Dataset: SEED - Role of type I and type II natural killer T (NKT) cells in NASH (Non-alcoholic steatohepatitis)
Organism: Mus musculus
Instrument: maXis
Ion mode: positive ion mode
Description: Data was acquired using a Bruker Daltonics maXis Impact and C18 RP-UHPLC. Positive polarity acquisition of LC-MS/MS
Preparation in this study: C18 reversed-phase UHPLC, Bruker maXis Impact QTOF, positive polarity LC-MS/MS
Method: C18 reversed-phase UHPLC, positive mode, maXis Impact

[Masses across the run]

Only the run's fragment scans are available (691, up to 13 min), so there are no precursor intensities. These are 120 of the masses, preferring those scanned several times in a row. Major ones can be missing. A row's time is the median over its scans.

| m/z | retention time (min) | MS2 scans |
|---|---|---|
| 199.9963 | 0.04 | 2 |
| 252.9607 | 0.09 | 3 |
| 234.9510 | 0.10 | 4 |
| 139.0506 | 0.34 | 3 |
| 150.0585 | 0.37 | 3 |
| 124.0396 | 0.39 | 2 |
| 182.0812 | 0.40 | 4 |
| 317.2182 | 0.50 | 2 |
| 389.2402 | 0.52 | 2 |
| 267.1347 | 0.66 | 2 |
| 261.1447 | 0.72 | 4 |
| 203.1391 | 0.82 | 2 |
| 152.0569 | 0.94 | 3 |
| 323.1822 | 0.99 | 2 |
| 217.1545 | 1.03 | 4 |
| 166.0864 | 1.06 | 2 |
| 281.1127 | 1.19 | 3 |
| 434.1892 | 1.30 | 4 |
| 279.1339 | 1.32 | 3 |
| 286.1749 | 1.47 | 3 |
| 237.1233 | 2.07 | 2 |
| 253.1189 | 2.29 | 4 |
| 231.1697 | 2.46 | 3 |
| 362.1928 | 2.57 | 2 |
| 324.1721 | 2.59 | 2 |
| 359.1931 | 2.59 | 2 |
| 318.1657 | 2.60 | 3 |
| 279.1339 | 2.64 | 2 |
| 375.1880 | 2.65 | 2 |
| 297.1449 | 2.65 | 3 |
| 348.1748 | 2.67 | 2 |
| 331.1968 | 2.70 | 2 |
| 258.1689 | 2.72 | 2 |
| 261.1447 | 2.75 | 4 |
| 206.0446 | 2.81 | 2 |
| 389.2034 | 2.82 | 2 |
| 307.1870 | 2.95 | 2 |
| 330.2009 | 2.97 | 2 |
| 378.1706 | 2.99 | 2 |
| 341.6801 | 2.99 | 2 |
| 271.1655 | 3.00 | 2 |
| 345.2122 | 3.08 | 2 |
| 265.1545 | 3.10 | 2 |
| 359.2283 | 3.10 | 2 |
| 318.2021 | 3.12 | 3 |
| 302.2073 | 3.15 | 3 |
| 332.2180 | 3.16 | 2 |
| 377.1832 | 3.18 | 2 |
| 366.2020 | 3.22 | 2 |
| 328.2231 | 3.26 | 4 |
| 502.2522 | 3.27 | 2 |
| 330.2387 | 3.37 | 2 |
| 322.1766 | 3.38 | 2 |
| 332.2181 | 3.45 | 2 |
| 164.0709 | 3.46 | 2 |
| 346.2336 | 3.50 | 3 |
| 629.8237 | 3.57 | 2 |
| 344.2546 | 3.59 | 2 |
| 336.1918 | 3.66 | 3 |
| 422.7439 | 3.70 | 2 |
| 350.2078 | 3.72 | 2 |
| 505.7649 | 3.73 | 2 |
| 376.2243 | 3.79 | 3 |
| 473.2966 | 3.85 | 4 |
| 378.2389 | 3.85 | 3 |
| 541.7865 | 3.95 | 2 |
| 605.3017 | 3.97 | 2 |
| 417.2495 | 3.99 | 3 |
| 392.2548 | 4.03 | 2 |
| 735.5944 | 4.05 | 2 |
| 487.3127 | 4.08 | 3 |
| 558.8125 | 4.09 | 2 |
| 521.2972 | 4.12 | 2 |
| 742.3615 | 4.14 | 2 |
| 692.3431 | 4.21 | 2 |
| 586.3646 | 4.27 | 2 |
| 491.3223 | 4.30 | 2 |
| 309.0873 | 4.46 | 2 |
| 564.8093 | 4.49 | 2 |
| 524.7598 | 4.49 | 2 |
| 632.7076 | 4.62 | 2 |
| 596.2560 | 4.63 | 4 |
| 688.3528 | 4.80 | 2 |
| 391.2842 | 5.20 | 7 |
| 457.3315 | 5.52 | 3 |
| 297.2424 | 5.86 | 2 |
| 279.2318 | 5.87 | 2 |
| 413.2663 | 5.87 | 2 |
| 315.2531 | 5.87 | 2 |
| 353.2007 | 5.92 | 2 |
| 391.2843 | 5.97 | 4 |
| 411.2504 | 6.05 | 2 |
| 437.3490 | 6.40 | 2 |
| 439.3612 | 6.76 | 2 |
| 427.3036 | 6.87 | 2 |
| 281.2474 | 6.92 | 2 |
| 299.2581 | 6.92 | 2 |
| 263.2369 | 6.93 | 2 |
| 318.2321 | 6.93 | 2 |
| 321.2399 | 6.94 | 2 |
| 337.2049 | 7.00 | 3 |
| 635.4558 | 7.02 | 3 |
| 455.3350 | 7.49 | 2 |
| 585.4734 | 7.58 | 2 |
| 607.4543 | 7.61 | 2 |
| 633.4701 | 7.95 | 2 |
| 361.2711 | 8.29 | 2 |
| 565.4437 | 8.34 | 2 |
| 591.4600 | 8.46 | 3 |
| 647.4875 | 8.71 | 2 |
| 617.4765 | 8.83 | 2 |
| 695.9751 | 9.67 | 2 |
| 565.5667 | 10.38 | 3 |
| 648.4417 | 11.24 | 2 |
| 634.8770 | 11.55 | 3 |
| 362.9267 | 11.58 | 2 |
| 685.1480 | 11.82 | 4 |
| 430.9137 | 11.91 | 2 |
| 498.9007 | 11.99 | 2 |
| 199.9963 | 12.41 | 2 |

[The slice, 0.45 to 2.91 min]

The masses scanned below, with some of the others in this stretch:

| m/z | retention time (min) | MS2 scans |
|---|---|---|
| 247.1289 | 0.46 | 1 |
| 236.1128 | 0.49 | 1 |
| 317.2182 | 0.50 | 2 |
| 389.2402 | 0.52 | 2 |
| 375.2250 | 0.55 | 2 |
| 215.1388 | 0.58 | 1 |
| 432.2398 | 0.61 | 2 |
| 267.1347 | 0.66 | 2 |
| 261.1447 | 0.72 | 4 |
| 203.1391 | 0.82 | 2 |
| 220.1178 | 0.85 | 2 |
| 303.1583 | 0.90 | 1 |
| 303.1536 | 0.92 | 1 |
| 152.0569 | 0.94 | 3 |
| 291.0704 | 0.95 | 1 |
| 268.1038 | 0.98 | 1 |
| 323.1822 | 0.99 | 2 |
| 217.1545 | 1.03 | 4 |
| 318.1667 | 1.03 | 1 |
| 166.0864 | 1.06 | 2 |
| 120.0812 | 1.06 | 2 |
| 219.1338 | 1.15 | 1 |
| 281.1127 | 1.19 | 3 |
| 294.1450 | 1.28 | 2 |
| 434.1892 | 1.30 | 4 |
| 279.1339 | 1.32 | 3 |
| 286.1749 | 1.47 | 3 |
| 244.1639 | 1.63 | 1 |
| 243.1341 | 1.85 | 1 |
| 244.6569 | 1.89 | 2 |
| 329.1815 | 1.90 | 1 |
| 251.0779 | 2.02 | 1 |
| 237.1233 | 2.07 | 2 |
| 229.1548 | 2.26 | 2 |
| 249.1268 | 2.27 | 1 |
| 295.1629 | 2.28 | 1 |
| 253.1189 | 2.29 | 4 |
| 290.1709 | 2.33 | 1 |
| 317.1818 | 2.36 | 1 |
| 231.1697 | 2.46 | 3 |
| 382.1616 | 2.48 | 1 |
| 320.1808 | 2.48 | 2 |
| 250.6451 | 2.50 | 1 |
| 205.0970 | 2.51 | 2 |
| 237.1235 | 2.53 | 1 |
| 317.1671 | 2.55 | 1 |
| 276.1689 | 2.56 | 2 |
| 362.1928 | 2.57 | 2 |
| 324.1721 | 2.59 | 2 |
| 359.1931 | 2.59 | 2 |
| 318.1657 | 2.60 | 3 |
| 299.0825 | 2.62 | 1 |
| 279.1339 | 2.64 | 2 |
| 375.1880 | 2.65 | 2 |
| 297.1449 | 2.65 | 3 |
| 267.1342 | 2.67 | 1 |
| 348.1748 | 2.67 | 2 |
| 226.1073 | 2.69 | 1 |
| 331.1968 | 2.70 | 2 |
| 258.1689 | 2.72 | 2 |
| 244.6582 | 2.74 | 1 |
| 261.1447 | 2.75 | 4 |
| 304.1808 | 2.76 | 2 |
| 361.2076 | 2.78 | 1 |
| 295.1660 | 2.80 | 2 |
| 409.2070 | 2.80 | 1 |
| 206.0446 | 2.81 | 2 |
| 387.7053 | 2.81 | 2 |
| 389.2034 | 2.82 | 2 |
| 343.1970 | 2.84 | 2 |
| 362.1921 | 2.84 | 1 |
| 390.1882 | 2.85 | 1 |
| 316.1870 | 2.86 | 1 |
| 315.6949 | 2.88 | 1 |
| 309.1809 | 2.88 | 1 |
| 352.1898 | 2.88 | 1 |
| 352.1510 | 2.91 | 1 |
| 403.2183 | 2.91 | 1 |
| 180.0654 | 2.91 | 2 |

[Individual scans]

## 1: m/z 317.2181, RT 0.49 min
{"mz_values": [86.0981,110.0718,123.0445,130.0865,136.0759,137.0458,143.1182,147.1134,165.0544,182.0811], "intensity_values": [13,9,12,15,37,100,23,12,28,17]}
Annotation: Ion C14H29N4O4+, likely [M+H]+ of C14H28N4O4; structure open.
Possible structures for C14H28N4O4 [M+H]+ (probability):
- glycylisoleucyllysine, CCC(C)C(NC(=O)CN)C(=O)NC(CCCCN)C(=O)O 6%
- leucylglycyllysine, CC(C)CC(N)C(=O)NCC(=O)NC(CCCCN)C(=O)O 3%
- isoleucylglycyllysine, CCC(C)C(N)C(=O)NCC(=O)NC(CCCCN)C(=O)O 3%
- something else 88%
Peak assignments:
- 165.0544 = C9H9O3+
- 143.1182 = C7H15N2O+
- 137.0458 = C5H5N4O+
- 123.0445 = C7H7O2+
- 110.0718 = C5H8N3+

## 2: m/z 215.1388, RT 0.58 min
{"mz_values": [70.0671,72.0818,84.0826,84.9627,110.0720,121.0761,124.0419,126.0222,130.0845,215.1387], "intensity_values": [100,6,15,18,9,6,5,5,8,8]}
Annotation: The ion is C10H19N2O3+. This scan alone may not settle the call. Some main peaks are unassigned, so the spectrum may be mixed.

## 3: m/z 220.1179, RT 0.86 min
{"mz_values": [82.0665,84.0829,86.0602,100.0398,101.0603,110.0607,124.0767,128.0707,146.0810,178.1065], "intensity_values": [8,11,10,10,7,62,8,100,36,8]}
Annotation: Ion C9H18NO5+, likely [M+H]+ of C9H17NO5; structure open.
Possible structures for C9H17NO5 [M+H]+ (probability):
- COC1OC(C)C(NC(C)=O)C(O)C1O (in silico) 4%
- N-(2,4-dihydroxy-5-methoxy-6-methyloxan-3-yl)acetamide, COC1C(C)OC(O)C(NC(C)=O)C1O 4%
- COC1C(O)OC(C)C(NC(C)=O)C1O 3%
- something else 89%
Peak assignments:
- 146.0810 = C6H12NO3+
- 128.0707 = C6H10NO2+
- 124.0767 = C7H10NO+
- 110.0607 = C6H8NO+
- 101.0603 = C5H9O2+
- 100.0398 = C4H6NO2+
- 86.0602 = C4H8NO+

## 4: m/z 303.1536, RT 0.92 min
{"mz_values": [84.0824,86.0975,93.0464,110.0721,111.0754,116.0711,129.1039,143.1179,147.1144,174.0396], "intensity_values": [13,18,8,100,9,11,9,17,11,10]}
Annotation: By mass alone: 143.1179 C7H15N2O+, 116.0711 C5H10NO2+, 110.0721 C5H8N3+. Commonly read as 110.0721 (histidine immonium), though other structures fit. No confident formula. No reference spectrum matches.

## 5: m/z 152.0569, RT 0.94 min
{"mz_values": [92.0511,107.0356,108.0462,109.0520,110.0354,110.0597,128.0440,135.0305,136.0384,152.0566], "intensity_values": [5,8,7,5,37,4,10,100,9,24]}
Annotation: Putatively guanine (C5H5N5O, [M+H]+): c1(=O)nc(N)[nH]c2nc[nH]c12 A positional isomer or stereoisomer could give the same spectrum.
Peak assignments:
- 152.0566 = C5H6N5O+ (precursor)
- 135.0305 = C5H3N4O+
- 110.0354 = C4H4N3O+
- 109.0520 = C4H5N4+

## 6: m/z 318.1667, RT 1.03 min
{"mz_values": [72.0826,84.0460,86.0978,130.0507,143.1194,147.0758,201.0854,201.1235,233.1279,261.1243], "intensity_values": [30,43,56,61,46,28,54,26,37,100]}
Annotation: By mass alone: 130.0507 C5H8NO3+. No confident formula. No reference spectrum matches.

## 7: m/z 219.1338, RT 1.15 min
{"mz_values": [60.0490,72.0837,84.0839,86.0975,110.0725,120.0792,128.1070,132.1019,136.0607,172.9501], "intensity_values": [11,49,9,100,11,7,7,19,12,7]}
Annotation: Ion C9H19N2O4+, likely [M+H]+ of C9H18N2O4; structure open.
Peak assignments:
- 136.0607 = C4H10NO4+
- 132.1019 = C6H14NO2+
- 128.1070 = C7H14NO+
- 86.0975 = C5H12N+

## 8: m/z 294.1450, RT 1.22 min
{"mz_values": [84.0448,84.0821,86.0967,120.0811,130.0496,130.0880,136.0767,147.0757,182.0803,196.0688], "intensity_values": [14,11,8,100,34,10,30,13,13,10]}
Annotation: [M+H]+ of C14H19N3O4; a weak lead is Phe-Gln, NC(=O)CCC(NC(=O)C(N)Cc1ccccc1)C(=O)O or something close to it.
Peak assignments:
- 130.0496 = C5H8NO3+
- 86.0967 = C5H12N+
- 84.0448 = C4H6NO+

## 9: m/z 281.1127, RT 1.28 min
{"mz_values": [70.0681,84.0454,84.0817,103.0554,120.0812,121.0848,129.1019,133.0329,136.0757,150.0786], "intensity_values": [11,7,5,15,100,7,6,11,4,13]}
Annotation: Ion C13H17N2O5+, likely [M+H]+ of C13H16N2O5; structure open.
Possible structures for C13H16N2O5 [M+H]+ (probability):
- H-phe-asp-oh, NC(Cc1ccccc1)C(=O)NC(CC(=O)O)C(=O)O 46%
- something else 54%
Peak assignments:
- 150.0786 = C8H10N2O+•
- 103.0554 = C8H7+
- 84.0817 = C5H10N+
- 84.0454 = C4H6NO+

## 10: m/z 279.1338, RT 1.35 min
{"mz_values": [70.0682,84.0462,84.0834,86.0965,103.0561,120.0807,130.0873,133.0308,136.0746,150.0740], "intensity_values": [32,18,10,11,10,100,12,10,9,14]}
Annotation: Tentative composition C14H19N2O4+. The call may need more than this one scan.
Possible structures for C14H18N2O4 [M+H]+ (probability):
- prolyltyrosine, O=C(O)C(Cc1ccc(O)cc1)NC(=O)C1CCCN1 32%
- something else 68%
Peak assignments:
- 86.0965 = C5H12N+

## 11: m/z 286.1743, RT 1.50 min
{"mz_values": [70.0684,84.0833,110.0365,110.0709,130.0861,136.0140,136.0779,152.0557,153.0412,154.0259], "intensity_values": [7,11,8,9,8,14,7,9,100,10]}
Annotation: No confident formula. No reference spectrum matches.

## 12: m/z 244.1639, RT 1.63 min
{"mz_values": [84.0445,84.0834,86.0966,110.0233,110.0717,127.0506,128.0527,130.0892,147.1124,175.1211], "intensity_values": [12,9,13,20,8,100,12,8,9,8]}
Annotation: By mass alone: 86.0966 C5H12N+, 84.0445 C4H6NO+. No confident formula. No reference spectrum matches.

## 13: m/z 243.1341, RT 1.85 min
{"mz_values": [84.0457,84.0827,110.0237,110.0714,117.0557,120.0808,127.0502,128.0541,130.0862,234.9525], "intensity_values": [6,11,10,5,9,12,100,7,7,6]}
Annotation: Tentative composition C11H19N2O4+. The call may need more than this one scan.
Peak assignments:
- 127.0502 = C5H7N2O2+
- 117.0557 = C5H9O3+
- 110.0237 = C5H4NO2+

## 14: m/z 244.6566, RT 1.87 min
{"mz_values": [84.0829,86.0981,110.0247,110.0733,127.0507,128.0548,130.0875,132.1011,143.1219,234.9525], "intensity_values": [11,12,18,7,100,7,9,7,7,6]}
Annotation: No confident formula. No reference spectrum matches.

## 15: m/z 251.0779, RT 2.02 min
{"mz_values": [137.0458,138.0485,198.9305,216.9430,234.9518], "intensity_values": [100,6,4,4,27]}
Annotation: Tentative composition C10H11N4O4+.
Possible structures (probability):
- O=c1[nH]cnc2c1ncn2C1C=C(O)C(CO)O1 as [M+H]+ (in silico) 10%
- Inosine, O=c1nc[nH]c2c1ncn2C1OC(CO)C(O)C1O as [M+H-H2O]+ 7%
- O=c1[nH]cnc2c1ncn2C1OC(CO)=CC1O as [M+H]+ 7%
- something else 76%
Peak assignments:
- 137.0458 = C5H5N4O+

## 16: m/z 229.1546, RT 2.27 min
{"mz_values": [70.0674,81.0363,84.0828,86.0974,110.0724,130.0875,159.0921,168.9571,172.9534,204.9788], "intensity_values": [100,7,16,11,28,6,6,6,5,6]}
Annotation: Ion C11H21N2O3+, likely [M+H]+ of C11H20N2O3; structure open. Some main peaks are unassigned, so the spectrum may be mixed.

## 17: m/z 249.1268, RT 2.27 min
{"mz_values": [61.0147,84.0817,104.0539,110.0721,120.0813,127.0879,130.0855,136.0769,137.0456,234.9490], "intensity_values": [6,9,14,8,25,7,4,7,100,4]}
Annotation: Tentative composition C10H21N2O3S+. The call may need more than this one scan. Some main peaks are unassigned, so the spectrum may be mixed.

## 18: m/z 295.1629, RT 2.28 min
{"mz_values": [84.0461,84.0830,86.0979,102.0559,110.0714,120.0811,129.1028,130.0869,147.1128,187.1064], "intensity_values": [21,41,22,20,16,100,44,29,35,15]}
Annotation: By mass alone: 110.0714 C5H8N3+. Commonly read as 110.0714 (histidine immonium), though other structures fit. No confident formula. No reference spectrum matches.

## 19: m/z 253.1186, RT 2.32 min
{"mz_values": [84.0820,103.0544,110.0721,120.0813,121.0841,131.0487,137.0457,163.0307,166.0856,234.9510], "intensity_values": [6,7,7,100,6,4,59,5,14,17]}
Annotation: [M+H]+ of C12H16N2O4; a weak lead is Ser-phe, NC(CO)C(=O)NC(Cc1ccccc1)C(=O)O or something close to it.
Possible structures for C12H16N2O4 [M+H]+ (probability):
- Ser-phe, NC(CO)C(=O)NC(Cc1ccccc1)C(=O)O 35%
- something else 65%
Peak assignments:
- 131.0487 = C9H7O+
- 103.0544 = C8H7+
- 84.0820 = C5H10N+

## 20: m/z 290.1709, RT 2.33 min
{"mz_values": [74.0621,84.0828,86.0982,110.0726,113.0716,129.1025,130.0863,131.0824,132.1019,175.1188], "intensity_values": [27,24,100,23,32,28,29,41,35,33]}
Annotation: The ion is C12H24N3O5+.
Possible structures for C12H23N3O5 [M+H]+ (probability):
- Thr-Gly-Ile, CCC(C)C(NC(=O)CNC(=O)C(N)C(C)O)C(=O)O 19%
- Ala-Ser-Ile, CCC(C)C(NC(=O)C(CO)NC(=O)C(C)N)C(=O)O 9%
- Thr-Gly-Leu, CC(C)CC(NC(=O)CNC(=O)C(N)C(C)O)C(=O)O 6%
- Ser-Ala-Ile, CCC(C)C(NC(=O)C(C)NC(=O)C(N)CO)C(=O)O 6%
- Gly-Thr-Ile, CCC(C)C(NC(=O)C(NC(=O)CN)C(C)O)C(=O)O 4%
- something else 56%
Peak assignments:
- 132.1019 = C6H14NO2+
- 131.0824 = C5H11N2O2+
- 113.0716 = C5H9N2O+

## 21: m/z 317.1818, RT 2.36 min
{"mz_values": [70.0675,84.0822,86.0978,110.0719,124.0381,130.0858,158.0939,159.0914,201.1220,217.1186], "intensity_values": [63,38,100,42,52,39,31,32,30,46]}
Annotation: Tentative composition C13H25N4O5+. The call may need more than this one scan.
Possible structures for C13H24N4O5 [M+H]+ (probability):
- Gln-Ala-Val, CC(NC(=O)C(N)CCC(N)=O)C(=O)NC(C(=O)O)C(C)C 30%
- something else 70%
Peak assignments:
- 217.1186 = C9H17N2O4+
- 159.0914 = C10H11N2+
- 124.0381 = C4H4N4O+•
- 110.0719 = C5H8N3+

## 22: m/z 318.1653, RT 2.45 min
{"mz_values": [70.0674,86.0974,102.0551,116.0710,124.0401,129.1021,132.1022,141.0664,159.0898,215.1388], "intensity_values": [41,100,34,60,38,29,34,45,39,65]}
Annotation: Tentative composition C13H24N3O6+. This scan alone may not settle the call.
Possible structures for C13H23N3O6 [M+H]+ (probability):
- Gly-Glu-Leu, CC(C)CC(NC(=O)C(CCC(=O)O)NC(=O)CN)C(=O)O 7%
- Gly-Glu-Ile, CCC(C)C(NC(=O)C(CCC(=O)O)NC(=O)CN)C(=O)O 5%
- something else 88%
Peak assignments:
- 141.0664 = C6H9N2O2+
- 132.1022 = C6H14NO2+
- 124.0401 = C6H6NO2+
- 116.0710 = C5H10NO2+
- 102.0551 = C4H8NO2+
- 86.0974 = C5H12N+

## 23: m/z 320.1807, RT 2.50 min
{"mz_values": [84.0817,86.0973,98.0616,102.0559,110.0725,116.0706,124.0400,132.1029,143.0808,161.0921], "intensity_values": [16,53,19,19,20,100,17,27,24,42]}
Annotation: Ion C13H26N3O6+, likely [M+H]+ of C13H25N3O6; structure open. Likely class: Carboxylic acids and derivatives.
Possible structures for C13H25N3O6 [M+H]+ (probability):
- Ser-Thr-Ile, CCC(C)C(NC(=O)C(NC(=O)C(N)CO)C(C)O)C(=O)O 10%
- Ser-Thr-Leu, CC(C)CC(NC(=O)C(NC(=O)C(N)CO)C(C)O)C(=O)O 10%
- something else 80%
Peak assignments:
- 161.0921 = C6H13N2O3+
- 132.1029 = C6H14NO2+
- 124.0400 = C6H6NO2+
- 116.0706 = C5H10NO2+
- 110.0725 = C5H8N3+
- 102.0559 = C4H8NO2+
- 86.0973 = C5H12N+
- 84.0817 = C5H10N+

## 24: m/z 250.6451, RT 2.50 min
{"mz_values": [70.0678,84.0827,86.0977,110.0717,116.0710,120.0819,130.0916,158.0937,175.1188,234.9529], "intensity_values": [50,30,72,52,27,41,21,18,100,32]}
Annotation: No confident formula. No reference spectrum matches.

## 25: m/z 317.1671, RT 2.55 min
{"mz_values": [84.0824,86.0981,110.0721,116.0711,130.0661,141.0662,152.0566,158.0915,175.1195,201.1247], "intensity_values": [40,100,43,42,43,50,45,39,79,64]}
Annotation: By mass alone: 116.0711 C5H10NO2+, 110.0721 C5H8N3+. Commonly read as 110.0721 (histidine immonium), though other structures fit. No confident formula. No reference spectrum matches.

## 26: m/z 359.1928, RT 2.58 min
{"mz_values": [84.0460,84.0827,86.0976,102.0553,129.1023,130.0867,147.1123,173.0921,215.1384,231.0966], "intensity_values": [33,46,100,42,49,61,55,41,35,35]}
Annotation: The ion is C15H27N4O6+. Another ion of the same compound would help confirm this.
Peak assignments:
- 173.0921 = C7H13N2O3+
- 102.0553 = C4H8NO2+
- 86.0976 = C5H12N+

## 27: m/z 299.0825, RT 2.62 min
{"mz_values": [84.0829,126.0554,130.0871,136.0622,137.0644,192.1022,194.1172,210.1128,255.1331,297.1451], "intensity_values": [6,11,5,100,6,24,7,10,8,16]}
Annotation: By mass alone: 126.0554 C6H8NO2+. No confident formula. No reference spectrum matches.

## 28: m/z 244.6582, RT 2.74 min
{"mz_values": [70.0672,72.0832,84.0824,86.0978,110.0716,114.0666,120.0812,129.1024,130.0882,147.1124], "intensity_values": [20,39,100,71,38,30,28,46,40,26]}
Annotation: No confident formula. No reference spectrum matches.

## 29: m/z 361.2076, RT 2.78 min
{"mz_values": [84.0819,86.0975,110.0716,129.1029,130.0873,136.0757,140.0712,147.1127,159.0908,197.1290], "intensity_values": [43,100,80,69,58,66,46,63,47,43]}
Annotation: Ion C15H29N4O6+, likely [M+H]+ of C15H28N4O6; structure open.
Peak assignments:
- 197.1290 = C10H17N2O2+
- 140.0712 = C7H10NO2+
- 110.0716 = C5H8N3+
- 86.0975 = C5H12N+
- 84.0819 = C5H10N+

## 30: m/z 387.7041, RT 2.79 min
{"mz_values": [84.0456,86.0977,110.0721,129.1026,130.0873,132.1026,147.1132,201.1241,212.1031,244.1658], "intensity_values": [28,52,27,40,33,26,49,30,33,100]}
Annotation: By mass alone: 132.1026 C6H14NO2+, 110.0721 C5H8N3+. Commonly read as 110.0721 (histidine immonium), though other structures fit. No confident formula. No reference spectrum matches.

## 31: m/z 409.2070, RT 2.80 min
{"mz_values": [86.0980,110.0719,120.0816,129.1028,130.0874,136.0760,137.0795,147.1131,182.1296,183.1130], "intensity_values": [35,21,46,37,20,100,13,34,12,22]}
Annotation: Tentative composition C19H29N4O6+. This scan alone may not settle the call.
Peak assignments:
- 183.1130 = C9H15N2O2+
- 182.1296 = C9H16N3O+
- 110.0719 = C5H8N3+

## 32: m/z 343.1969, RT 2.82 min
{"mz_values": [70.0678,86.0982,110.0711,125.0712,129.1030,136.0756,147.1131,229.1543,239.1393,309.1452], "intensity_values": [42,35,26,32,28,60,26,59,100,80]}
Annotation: Ion C15H27N4O5+, likely [M+H]+ of C15H26N4O5; structure open.
Peak assignments:
- 239.1393 = C12H19N2O3+
- 125.0712 = C6H9N2O+
- 110.0711 = C5H8N3+

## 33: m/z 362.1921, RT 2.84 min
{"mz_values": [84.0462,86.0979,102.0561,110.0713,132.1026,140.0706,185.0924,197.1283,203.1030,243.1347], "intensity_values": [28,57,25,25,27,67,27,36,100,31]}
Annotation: Ion C15H28N3O7+, likely [M+H]+ of C15H27N3O7; structure open.
Possible structures for C15H27N3O7 [M+H]+ (probability):
- Thr-Glu-Leu, CC(C)CC(NC(=O)C(CCC(=O)O)NC(=O)C(N)C(C)O)C(=O)O 16%
- Thr-Glu-Ile, CCC(C)C(NC(=O)C(CCC(=O)O)NC(=O)C(N)C(C)O)C(=O)O 14%
- something else 70%
Peak assignments:
- 243.1347 = C11H19N2O4+
- 203.1030 = C8H15N2O4+
- 197.1283 = C10H17N2O2+
- 185.0924 = C8H13N2O3+
- 140.0706 = C7H10NO2+
- 132.1026 = C6H14NO2+
- 110.0713 = C5H8N3+
- 102.0561 = C4H8NO2+

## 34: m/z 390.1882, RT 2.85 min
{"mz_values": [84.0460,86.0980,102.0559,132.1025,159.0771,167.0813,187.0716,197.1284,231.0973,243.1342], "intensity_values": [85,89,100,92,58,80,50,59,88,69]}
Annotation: Tentative composition C16H28N3O8+.
Possible structures for C16H27N3O8 [M+H]+ (probability):
- Glu-Glu-Leu, CC(C)CC(NC(=O)C(CCC(=O)O)NC(=O)C(N)CCC(=O)O)C(=O)O 8%
- Glu-Glu-Ile, CCC(C)C(NC(=O)C(CCC(=O)O)NC(=O)C(N)CCC(=O)O)C(=O)O 5%
- something else 87%
Peak assignments:
- 243.1342 = C11H19N2O4+
- 231.0973 = C9H15N2O5+
- 197.1284 = C10H17N2O2+
- 187.0716 = C7H11N2O4+
- 167.0813 = C8H11N2O2+
- 159.0771 = C6H11N2O3+
- 132.1025 = C6H14NO2+
- 102.0559 = C4H8NO2+

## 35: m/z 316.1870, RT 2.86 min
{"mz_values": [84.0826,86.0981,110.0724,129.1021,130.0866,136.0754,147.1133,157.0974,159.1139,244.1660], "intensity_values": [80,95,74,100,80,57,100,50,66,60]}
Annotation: Ion C14H26N3O5+, likely [M+H]+ of C14H25N3O5; structure open.
Peak assignments:
- 244.1660 = C11H22N3O3+
- 159.1139 = C7H15N2O2+
- 157.0974 = C7H13N2O2+
- 110.0724 = C5H8N3+

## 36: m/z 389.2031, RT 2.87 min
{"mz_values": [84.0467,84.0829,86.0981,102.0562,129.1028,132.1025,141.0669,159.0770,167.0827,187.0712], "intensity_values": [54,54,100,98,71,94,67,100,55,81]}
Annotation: Ion C16H29N4O7+, likely [M+H]+ of C16H28N4O7; structure open.
Peak assignments:
- 187.0712 = C7H11N2O4+
- 167.0827 = C8H11N2O2+
- 159.0770 = C6H11N2O3+
- 141.0669 = C6H9N2O2+
- 132.1025 = C6H14NO2+
- 102.0562 = C4H8NO2+

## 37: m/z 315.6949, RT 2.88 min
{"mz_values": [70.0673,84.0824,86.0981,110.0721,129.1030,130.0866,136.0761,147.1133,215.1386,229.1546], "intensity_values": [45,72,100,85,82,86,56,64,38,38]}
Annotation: By mass alone: 110.0721 C5H8N3+. Commonly read as 110.0721 (histidine immonium), though other structures fit. No confident formula. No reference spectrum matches.

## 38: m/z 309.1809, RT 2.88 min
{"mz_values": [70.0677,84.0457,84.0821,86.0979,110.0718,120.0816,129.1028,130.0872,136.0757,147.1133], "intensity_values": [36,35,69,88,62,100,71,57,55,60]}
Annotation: Tentative composition C16H25N2O4+.

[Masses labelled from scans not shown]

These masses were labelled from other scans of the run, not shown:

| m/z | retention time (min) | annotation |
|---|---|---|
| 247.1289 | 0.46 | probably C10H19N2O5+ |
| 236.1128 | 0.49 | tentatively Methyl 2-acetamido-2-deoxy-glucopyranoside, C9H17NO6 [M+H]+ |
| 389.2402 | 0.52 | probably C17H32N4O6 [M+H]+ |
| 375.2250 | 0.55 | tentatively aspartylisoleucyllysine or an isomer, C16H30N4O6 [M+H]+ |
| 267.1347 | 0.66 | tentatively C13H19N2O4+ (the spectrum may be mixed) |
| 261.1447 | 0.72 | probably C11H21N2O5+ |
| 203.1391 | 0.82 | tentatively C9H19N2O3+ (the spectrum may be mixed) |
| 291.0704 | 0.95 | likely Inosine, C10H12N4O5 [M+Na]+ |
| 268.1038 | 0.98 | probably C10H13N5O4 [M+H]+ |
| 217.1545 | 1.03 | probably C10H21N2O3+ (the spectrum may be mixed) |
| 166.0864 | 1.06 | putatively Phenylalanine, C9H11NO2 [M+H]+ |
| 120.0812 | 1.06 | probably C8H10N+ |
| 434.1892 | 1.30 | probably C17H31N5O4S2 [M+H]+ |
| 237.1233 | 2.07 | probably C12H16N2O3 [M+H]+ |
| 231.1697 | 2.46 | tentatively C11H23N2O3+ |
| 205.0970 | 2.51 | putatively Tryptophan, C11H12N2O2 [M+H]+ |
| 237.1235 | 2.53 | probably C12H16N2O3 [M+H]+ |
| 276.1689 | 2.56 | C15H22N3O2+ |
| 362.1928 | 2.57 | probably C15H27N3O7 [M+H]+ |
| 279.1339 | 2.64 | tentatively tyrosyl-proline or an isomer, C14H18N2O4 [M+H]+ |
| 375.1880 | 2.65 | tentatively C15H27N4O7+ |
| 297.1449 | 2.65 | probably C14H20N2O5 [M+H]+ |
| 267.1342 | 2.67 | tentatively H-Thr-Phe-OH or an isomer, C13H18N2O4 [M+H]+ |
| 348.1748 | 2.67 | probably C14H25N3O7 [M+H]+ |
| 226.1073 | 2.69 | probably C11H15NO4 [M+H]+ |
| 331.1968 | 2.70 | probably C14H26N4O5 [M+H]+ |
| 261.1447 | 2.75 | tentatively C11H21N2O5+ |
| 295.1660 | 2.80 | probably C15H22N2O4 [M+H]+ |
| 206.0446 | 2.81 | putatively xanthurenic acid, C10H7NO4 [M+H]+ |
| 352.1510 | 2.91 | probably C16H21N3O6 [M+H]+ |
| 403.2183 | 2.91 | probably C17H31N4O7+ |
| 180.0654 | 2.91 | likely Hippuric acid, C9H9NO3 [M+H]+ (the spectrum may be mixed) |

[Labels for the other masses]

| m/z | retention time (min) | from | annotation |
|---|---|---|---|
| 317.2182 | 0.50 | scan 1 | probably C14H28N4O4 [M+H]+ |
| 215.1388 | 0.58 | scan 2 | probably C10H19N2O3+ (the spectrum may be mixed) |
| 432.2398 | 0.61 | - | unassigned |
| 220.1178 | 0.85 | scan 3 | probably C9H17NO5 [M+H]+ |
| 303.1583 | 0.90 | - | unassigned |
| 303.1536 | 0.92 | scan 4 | unassigned |
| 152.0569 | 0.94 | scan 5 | putatively guanine, C5H5N5O [M+H]+ |
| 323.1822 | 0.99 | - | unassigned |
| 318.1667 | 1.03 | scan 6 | unassigned |
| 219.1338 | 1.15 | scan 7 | probably C9H18N2O4 [M+H]+ |
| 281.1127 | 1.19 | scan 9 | probably C13H16N2O5 [M+H]+ |
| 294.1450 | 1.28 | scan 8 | tentatively Phe-Gln or an isomer, C14H19N3O4 [M+H]+ |
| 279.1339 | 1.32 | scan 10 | tentatively C14H19N2O4+ |
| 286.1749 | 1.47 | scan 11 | unassigned |
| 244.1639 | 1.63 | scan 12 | unassigned |
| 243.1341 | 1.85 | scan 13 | tentatively C11H19N2O4+ |
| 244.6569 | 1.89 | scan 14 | unassigned |
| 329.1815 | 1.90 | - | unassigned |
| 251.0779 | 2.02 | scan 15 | tentatively C10H11N4O4+ |
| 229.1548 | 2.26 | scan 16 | probably C11H20N2O3 [M+H]+ (the spectrum may be mixed) |
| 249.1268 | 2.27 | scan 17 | tentatively C10H21N2O3S+ (the spectrum may be mixed) |
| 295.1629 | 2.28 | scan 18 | unassigned |
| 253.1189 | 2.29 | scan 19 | tentatively Ser-phe or an isomer, C12H16N2O4 [M+H]+ |
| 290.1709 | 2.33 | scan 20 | C12H24N3O5+ |
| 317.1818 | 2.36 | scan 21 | tentatively C13H25N4O5+ |
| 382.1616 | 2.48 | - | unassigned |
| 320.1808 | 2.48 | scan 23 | probably C13H25N3O6 [M+H]+ |
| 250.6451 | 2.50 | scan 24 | unassigned |
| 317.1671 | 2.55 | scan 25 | unassigned |
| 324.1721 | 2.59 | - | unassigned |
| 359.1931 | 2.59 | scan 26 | probably C15H27N4O6+ |
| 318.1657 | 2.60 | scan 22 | tentatively C13H24N3O6+ |
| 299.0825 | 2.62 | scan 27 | unassigned |
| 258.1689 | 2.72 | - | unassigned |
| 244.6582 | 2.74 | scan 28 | unassigned |
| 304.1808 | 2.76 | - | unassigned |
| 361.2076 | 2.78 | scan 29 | probably C15H28N4O6 [M+H]+ |
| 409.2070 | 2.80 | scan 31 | tentatively C19H29N4O6+ |
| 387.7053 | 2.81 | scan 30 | unassigned |
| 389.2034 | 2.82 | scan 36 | probably C16H28N4O7 [M+H]+ |
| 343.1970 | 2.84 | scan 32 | probably C15H26N4O5 [M+H]+ |
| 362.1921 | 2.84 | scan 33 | probably C15H27N3O7 [M+H]+ |
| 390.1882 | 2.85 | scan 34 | tentatively C16H28N3O8+ |
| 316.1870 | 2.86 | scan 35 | probably C14H25N3O5 [M+H]+ |
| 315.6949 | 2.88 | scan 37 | unassigned |
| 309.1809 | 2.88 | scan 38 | tentatively C16H25N2O4+ |
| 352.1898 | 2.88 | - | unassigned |